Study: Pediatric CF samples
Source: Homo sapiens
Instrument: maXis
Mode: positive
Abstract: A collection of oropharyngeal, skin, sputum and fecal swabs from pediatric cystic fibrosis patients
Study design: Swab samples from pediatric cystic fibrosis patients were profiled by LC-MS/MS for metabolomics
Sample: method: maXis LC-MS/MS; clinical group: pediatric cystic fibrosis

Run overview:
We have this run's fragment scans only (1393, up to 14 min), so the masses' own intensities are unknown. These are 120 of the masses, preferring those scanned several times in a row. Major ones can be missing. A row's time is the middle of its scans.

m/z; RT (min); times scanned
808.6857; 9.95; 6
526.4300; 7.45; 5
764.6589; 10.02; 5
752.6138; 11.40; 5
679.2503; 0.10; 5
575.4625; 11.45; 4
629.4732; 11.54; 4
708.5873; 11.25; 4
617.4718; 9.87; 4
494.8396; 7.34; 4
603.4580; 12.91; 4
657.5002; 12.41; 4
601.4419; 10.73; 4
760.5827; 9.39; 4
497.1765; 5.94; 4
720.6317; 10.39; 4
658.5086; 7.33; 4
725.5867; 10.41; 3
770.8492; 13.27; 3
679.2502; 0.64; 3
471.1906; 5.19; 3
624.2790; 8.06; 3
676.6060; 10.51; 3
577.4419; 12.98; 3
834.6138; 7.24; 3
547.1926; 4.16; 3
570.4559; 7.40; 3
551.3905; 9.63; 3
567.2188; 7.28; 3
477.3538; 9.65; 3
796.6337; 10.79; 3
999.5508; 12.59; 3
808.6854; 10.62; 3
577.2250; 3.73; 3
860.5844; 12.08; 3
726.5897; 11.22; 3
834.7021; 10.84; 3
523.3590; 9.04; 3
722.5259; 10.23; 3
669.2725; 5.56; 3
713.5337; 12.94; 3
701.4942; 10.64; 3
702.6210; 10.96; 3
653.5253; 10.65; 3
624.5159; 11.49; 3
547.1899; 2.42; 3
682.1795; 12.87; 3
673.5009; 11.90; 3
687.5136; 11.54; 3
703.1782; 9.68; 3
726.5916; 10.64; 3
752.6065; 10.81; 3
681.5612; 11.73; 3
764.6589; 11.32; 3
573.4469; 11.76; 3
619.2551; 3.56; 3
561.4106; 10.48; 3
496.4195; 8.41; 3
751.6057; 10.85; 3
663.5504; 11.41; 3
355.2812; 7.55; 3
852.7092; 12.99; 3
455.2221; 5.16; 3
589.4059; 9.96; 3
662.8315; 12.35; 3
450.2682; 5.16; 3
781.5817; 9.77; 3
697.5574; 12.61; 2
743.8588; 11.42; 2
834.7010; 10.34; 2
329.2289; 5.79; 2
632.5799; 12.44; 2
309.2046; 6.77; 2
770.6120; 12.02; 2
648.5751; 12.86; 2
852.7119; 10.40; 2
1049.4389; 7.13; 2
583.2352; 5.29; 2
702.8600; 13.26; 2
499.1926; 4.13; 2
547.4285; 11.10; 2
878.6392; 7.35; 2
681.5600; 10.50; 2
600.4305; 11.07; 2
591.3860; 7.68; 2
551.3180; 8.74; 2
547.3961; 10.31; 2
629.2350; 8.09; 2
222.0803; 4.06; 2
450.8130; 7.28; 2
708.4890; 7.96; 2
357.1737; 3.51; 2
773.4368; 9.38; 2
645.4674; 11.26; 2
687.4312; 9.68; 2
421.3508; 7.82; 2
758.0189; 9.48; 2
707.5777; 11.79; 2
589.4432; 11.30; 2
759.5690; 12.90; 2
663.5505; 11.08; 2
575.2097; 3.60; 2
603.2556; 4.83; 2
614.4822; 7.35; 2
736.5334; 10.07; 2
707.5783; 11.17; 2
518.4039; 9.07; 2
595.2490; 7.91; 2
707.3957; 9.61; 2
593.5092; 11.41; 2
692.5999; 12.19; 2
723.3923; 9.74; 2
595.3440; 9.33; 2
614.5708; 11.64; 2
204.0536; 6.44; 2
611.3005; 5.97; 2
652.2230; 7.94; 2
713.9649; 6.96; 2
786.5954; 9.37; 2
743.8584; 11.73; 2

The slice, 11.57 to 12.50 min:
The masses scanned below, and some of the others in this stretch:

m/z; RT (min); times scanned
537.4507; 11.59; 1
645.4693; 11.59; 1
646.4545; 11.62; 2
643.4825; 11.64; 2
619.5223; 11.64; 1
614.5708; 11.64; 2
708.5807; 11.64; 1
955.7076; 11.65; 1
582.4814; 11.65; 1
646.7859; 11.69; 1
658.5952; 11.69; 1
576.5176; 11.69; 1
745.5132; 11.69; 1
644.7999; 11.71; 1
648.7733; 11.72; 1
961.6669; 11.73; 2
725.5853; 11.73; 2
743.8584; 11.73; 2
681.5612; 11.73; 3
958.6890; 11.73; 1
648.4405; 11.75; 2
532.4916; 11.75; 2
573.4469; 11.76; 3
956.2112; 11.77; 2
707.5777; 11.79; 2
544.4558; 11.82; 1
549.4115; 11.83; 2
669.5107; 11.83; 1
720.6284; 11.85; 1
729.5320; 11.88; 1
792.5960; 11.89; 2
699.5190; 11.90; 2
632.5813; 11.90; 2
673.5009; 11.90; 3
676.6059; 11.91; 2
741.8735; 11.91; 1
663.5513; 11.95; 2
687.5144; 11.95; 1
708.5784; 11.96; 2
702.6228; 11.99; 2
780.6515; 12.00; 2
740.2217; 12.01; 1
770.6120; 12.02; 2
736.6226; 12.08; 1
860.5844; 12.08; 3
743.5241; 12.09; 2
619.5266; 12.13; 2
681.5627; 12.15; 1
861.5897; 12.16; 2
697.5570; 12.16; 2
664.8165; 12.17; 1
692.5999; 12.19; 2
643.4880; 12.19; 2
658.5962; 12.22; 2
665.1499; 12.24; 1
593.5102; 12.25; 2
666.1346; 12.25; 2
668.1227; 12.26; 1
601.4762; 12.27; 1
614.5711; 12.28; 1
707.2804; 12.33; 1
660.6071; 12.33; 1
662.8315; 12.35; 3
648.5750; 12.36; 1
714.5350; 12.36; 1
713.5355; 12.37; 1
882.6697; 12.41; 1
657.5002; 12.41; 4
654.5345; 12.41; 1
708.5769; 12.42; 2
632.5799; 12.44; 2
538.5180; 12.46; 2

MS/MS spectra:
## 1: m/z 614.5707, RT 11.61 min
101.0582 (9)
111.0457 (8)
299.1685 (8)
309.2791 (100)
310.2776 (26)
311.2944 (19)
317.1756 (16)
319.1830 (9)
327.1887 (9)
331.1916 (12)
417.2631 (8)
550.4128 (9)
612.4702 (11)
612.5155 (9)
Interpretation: Tentative composition C37H76NO5+.
Fragment ions:
309.2791: C20H37O2+
311.2944: C20H39O2+

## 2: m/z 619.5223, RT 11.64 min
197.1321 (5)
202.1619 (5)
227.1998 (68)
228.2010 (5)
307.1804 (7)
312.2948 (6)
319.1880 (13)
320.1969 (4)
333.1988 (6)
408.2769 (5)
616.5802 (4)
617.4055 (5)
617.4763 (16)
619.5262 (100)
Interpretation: Tentative composition C37H72NaO5+. Another ion of the same compound would help confirm this.
Fragment ions:
197.1321: C15H17+
227.1998: C14H27O2+
619.5262: C37H72NaO5+ precursor

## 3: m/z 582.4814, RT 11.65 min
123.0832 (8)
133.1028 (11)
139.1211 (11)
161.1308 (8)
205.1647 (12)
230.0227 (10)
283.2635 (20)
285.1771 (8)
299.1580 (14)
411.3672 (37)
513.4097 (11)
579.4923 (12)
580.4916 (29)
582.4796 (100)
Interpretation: Unknown.

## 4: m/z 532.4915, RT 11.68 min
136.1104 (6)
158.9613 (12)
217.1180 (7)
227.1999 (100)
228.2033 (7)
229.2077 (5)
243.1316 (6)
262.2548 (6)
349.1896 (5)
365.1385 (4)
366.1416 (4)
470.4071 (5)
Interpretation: Likely formula C31H62O5 ([M+NH4]+, ion C31H66NO5+). This scan alone may not settle the call.
Possible structures for C31H62O5 [M+NH4]+ (probability):
0.44 2-[2-(2-tridecoxyethoxy)ethoxy]ethyl dodecanoate, CCCCCCCCCCCCCOCCOCCOCCOC(=O)CCCCCCCCCCC
0.56 something else
Fragment ions:
227.1999: C14H27O2+

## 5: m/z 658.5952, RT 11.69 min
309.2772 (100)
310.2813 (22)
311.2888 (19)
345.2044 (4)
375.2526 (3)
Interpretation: Tentative composition C39H80NO6+.
Possible structures for C39H76O6 [M+NH4]+ (probability):
0.15 CCCCCCCCC=CCCCCCCCC(=O)OCCOCCOCCOCCOCCCCCCCCCCCCC (in silico)
0.85 something else
Fragment ions:
309.2772: C20H37O2+

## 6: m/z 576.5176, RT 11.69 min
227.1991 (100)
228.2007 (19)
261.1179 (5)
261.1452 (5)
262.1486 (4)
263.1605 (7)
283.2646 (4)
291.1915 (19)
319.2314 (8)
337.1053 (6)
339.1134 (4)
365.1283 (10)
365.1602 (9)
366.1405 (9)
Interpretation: Likely formula C33H66O6 ([M+NH4]+, ion C33H70NO6+). Likely class: Fatty Acyls.
Possible structures for C33H66O6 [M+NH4]+ (probability):
0.51 2-[2-[2-(2-tridecoxyethoxy)ethoxy]ethoxy]ethyl dodecanoate, CCCCCCCCCCCCCOCCOCCOCCOCCOC(=O)CCCCCCCCCCC
0.49 something else
Fragment ions:
227.1991: C14H27O2+

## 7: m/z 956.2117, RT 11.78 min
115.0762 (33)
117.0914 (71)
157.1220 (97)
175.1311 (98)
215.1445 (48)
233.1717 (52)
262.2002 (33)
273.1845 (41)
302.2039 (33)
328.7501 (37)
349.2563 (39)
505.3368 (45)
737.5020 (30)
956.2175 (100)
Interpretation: Low-mass fragments fit 157.1220 C9H17O2+, 117.0914 C6H13O2+.

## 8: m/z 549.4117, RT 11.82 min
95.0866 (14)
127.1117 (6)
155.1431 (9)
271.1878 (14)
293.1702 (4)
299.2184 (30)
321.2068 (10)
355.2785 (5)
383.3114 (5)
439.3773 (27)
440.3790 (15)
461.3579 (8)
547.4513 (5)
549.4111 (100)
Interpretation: Tentative composition C31H58NaO6+.
Fragment ions:
127.1117: C8H15O+
155.1431: C10H19O+
271.1878: C13H28NaO4+
293.1702: C15H26NaO4+
299.2184: C15H32NaO4+
383.3114: C21H44NaO4+
439.3773: C27H51O4+
461.3579: C27H50NaO4+
549.4111: C31H58NaO6+ precursor

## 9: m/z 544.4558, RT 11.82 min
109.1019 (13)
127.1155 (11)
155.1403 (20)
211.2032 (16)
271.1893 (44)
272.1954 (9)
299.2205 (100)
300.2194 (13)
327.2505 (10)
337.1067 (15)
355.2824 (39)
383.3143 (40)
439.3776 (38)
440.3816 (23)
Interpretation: Likely formula C31H58O6 ([M+NH4]+, ion C31H62NO6+). Likely class: Glycerolipids. This scan alone may not settle the call.
Fragment ions:
271.1893: C15H27O4+
299.2205: C17H31O4+
327.2505: C19H35O4+
355.2824: C21H39O4+
383.3143: C23H43O4+
439.3776: C27H51O4+

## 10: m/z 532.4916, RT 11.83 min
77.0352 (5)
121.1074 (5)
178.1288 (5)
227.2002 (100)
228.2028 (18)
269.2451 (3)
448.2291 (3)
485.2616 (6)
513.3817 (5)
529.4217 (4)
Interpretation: Tentatively 2-[2-(2-tridecoxyethoxy)ethoxy]ethyl dodecanoate, CCCCCCCCCCCCCOCCOCCOCCOC(=O)CCCCCCCCCCC or a related isomer (C31H62O5, [M+NH4]+). Likely class: Fatty Acyls. This scan alone may not settle the call.
Fragment ions:
227.2002: C14H27O2+

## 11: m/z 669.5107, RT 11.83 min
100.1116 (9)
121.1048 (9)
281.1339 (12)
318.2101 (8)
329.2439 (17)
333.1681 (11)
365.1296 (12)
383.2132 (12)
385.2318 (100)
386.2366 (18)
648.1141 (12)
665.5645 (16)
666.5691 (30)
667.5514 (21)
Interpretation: Tentative composition C42H69O6+. This scan alone may not settle the call. Some main peaks are unassigned, so the spectrum may be mixed.

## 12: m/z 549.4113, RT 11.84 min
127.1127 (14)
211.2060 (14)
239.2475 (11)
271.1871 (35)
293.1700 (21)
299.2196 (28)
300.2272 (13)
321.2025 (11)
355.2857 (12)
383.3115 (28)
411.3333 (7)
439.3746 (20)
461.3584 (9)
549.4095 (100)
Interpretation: Comes out with scan 9, and together they fit one molecule, C31H58O6, as [M+NH4]+ there and [M+Na]+ here. The ion is then C31H58NaO6+.
Fragment ions:
211.2060: C14H27O+
271.1871: C13H28NaO4+
293.1700: C15H26NaO4+
321.2025: C17H30NaO4+
383.3115: C21H44NaO4+
461.3584: C27H50NaO4+
549.4095: C31H58NaO6+ precursor

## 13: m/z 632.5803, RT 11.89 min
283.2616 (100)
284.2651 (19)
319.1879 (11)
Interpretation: Tentatively CCCCCCCCCCCCCCCC(=O)OCCOCCOCCOCCOCCCCCCCCCCCCC or a related isomer (C37H74O6, [M+NH4]+). Likely class: Fatty Acyls.
Possible structures for C37H74O6 [M+NH4]+ (probability):
0.39 CCCCCCCCCCCCCCCC(=O)OCCOCCOCCOCCOCCCCCCCCCCCCC
0.61 something else
Fragment ions:
283.2616: C18H35O2+

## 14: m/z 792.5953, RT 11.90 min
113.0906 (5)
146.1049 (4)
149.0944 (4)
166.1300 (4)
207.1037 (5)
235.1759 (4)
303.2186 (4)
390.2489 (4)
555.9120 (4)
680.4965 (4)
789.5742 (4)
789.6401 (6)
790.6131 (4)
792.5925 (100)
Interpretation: Ion formula C44H83NNaO9+; adduct and structure open. Another ion of the same compound would help confirm this.

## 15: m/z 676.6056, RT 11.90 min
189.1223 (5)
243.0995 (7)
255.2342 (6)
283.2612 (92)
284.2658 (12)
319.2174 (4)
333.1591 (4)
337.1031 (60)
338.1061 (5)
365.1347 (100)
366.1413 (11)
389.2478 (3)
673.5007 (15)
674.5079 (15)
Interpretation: Tentative composition C39H82NO7+.

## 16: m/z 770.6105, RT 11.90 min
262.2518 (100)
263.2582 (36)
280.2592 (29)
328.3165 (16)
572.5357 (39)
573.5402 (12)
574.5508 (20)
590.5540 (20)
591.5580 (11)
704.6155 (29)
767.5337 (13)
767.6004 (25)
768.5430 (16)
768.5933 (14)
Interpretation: Likely formula C44H83NO9 ([M+H]+, ion C44H84NO9+).

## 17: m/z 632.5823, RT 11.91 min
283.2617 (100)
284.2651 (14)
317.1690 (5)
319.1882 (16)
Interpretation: Tentatively CCCCCCCCCCCCCCCC(=O)OCCOCCOCCOCCOCCCCCCCCCCCCC or a related isomer (C37H74O6, [M+NH4]+). Likely class: Fatty Acyls.
Possible structures for C37H74O6 [M+NH4]+ (probability):
0.39 CCCCCCCCCCCCCCCC(=O)OCCOCCOCCOCCOCCCCCCCCCCCCC
0.61 something else
Fragment ions:
283.2617: C18H35O2+

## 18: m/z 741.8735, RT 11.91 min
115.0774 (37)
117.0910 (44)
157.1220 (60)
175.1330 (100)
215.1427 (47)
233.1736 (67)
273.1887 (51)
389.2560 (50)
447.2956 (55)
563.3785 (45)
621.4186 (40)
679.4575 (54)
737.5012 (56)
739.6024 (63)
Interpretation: Low-mass fragments fit 157.1220 C9H17O2+, 117.0910 C6H13O2+.

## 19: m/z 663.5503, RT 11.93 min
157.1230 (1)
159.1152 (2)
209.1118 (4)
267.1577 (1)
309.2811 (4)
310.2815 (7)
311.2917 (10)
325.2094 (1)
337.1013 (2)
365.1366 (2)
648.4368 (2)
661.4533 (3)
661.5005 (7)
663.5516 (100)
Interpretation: Tentative composition C41H75O6+. This scan alone may not settle the call.

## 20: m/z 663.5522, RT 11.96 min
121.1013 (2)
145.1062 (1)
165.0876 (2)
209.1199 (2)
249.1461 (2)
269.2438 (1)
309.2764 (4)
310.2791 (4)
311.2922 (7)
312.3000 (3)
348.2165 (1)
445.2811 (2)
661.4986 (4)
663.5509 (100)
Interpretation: Tentative composition C41H75O6+. This scan alone may not settle the call.

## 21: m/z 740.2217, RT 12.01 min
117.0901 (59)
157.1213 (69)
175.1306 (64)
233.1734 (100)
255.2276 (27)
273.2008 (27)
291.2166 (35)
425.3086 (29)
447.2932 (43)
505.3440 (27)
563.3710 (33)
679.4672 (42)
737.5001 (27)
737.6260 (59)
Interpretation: Not annotated.

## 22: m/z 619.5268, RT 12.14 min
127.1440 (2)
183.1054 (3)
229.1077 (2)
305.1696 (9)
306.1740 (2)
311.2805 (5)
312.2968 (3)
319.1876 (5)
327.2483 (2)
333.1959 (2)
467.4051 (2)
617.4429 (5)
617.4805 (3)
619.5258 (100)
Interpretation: Not annotated.

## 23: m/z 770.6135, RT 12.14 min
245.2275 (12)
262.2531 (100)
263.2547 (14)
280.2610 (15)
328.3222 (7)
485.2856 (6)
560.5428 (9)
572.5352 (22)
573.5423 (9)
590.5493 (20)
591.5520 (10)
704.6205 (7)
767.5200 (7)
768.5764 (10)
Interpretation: Likely formula C44H83NO9 ([M+H]+, ion C44H84NO9+). This scan alone may not settle the call.
Fragment ions:
262.2531: C18H32N+
573.5423: C35H73O5+
590.5493: C38H72NO3+

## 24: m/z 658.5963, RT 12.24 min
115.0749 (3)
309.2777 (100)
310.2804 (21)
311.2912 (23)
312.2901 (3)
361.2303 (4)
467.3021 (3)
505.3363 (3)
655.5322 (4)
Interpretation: Tentative composition C39H80NO6+.
Possible structures for C39H76O6 [M+NH4]+ (probability):
0.15 CCCCCCCCC=CCCCCCCCC(=O)OCCOCCOCCOCCOCCCCCCCCCCCCC (in silico)
0.85 something else
Fragment ions:
309.2777: C20H37O2+

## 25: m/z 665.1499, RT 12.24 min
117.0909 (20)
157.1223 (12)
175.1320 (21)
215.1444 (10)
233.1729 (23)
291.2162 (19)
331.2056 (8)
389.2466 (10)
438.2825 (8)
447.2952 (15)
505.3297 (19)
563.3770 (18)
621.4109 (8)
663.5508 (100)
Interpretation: Low-mass fragments fit 157.1223 C9H17O2+, 117.0909 C6H13O2+.

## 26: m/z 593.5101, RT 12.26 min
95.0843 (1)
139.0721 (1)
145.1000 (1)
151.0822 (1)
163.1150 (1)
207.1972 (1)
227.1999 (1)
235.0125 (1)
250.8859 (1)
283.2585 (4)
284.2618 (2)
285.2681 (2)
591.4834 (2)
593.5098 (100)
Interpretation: Tentative composition C35H70NaO5+. Another ion of the same compound would help confirm this.

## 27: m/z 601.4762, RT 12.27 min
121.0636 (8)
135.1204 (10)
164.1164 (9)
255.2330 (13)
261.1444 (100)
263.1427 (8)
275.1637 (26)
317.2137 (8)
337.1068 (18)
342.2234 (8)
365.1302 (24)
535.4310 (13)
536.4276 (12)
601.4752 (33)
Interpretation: Tentative formulas, best first: C33H65N2O7+ 0.11.

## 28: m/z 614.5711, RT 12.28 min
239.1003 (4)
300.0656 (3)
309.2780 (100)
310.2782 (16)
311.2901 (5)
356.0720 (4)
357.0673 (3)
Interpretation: Likely formula C37H72O5 ([M+NH4]+, ion C37H76NO5+).
Fragment ions:
309.2780: C20H37O2+

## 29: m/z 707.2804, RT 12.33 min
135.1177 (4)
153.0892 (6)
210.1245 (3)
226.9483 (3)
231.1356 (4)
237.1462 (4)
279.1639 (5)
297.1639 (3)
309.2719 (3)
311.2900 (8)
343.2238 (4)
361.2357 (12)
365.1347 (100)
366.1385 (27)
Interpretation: Tentative composition C40H44NaO10+.
Fragment ions:
365.1347: C20H22NaO5+

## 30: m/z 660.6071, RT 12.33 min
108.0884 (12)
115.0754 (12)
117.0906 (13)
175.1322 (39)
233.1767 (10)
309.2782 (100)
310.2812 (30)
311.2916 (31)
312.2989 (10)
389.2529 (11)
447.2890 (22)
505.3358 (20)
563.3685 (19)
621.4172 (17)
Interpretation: Low-mass fragments fit 115.0754 C6H11O2+.

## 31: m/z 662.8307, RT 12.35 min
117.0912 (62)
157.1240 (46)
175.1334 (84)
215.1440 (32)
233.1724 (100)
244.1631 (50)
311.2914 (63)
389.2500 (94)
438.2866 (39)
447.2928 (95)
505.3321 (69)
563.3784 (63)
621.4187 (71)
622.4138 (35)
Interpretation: Low-mass fragments fit 117.0912 C6H13O2+.

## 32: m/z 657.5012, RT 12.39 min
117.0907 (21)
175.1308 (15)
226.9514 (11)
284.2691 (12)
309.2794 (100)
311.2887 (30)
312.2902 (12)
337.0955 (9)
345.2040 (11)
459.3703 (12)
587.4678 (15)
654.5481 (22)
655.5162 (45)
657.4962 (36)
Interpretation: Low-mass fragments fit 117.0907 C6H13O2+.

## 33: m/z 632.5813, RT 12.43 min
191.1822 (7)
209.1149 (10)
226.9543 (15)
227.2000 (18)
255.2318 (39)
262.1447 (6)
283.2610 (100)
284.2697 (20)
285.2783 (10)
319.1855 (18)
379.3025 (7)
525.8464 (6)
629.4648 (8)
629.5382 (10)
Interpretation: Tentatively CCCCCCCCCCCCCCCC(=O)OCCOCCOCCOCCOCCCCCCCCCCCCC or a related isomer (C37H74O6, [M+NH4]+). Likely class: Fatty Acyls. This scan alone may not settle the call.
Possible structures for C37H74O6 [M+NH4]+ (probability):
0.36 CCCCCCCCCCCCCCCC(=O)OCCOCCOCCOCCOCCCCCCCCCCCCC
0.64 something else
Fragment ions:
227.2000: C14H27O2+
255.2318: C16H31O2+
283.2610: C18H35O2+
285.2783: C18H37O2+
379.3025: C20H43O6+

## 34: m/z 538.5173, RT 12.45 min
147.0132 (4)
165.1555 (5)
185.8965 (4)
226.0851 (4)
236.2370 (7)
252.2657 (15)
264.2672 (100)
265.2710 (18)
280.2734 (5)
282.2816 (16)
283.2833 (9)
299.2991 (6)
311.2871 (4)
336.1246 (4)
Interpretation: Likely formula C34H67NO3 ([M+H]+, ion C34H68NO3+). Likely class: Sphingolipids. This scan alone may not settle the call.
Fragment ions:
236.2370: C16H30N+
264.2672: C18H34N+

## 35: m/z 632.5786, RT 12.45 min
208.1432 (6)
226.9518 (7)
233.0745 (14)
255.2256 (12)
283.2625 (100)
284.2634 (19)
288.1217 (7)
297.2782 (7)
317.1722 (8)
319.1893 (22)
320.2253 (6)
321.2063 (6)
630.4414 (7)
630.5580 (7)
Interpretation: Tentatively CCCCCCCCCCCCCCCC(=O)OCCOCCOCCOCCOCCCCCCCCCCCCC or a related isomer (C37H74O6, [M+NH4]+). Likely class: Fatty Acyls. This scan alone may not settle the call.
Possible structures for C37H74O6 [M+NH4]+ (probability):
0.36 CCCCCCCCCCCCCCCC(=O)OCCOCCOCCOCCOCCCCCCCCCCCCC
0.64 something else
Fragment ions:
283.2625: C18H35O2+
297.2782: C19H37O2+

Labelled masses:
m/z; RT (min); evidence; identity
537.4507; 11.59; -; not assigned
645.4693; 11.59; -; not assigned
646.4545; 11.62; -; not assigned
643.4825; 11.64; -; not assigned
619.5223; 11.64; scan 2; tentatively C37H72NaO5+
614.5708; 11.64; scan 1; tentatively C37H76NO5+
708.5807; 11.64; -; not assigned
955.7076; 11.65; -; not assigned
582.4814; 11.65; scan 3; not assigned
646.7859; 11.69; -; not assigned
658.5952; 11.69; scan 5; tentatively C39H80NO6+
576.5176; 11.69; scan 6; probably C33H66O6 [M+NH4]+
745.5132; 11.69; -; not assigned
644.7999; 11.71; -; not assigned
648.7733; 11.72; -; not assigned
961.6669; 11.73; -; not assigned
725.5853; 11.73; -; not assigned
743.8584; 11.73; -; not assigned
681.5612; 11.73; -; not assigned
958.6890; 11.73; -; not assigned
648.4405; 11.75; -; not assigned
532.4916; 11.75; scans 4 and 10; tentatively 2-[2-(2-tridecoxyethoxy)ethoxy]ethyl dodecanoate or an isomer, C31H62O5 [M+NH4]+, usually a lab contaminant
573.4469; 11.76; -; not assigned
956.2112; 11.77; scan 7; not assigned
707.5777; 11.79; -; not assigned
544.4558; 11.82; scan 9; probably C31H58O6 [M+NH4]+
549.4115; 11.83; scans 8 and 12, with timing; probably [M+Na]+ of the molecule that gives 544.4558 (C31H58O6)
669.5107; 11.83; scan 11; tentatively C42H69O6+ (the spectrum may be mixed)
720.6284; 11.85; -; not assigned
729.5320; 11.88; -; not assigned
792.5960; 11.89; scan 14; probably C44H83NNaO9+
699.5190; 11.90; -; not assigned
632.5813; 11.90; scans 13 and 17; tentatively CCCCCCCCCCCCCCCC(=O)OCCOCCOCCOCCOCCCCCCCCCCCCC or an isomer, C37H74O6 [M+NH4]+, usually a lab contaminant
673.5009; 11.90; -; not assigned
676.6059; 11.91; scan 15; tentatively C39H82NO7+
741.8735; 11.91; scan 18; not assigned
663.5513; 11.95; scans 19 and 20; tentatively C41H75O6+
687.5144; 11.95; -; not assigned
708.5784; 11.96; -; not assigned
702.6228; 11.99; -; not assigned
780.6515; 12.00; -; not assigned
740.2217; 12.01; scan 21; not assigned
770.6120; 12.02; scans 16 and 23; probably C44H83NO9 [M+H]+
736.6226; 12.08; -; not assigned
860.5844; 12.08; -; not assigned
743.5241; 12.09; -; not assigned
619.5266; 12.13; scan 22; not assigned
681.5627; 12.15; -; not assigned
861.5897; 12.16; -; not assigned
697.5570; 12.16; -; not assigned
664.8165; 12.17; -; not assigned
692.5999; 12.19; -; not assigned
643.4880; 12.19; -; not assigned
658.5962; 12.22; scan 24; tentatively C39H80NO6+
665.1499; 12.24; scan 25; not assigned
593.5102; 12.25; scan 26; tentatively C35H70NaO5+
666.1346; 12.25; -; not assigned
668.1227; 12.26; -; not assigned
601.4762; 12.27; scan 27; not assigned
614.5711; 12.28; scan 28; probably C37H72O5 [M+NH4]+
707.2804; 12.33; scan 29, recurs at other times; tentatively C40H44NaO10+ (perhaps background, or a peak's tail)
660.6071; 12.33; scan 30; not assigned
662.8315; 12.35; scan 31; not assigned
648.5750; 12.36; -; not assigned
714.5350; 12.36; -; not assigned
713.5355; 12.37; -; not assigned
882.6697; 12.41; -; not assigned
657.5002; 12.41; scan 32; not assigned
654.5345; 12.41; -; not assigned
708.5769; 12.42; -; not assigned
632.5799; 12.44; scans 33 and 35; tentatively CCCCCCCCCCCCCCCC(=O)OCCOCCOCCOCCOCCCCCCCCCCCCC or an isomer, C37H74O6 [M+NH4]+, usually a lab contaminant
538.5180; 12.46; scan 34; probably C34H67NO3 [M+H]+

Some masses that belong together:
- At 11.82 min, 2 masses probably come from one molecule, C31H58O6: 544.4558 [M+NH4]+ and 549.4115 [M+Na]+.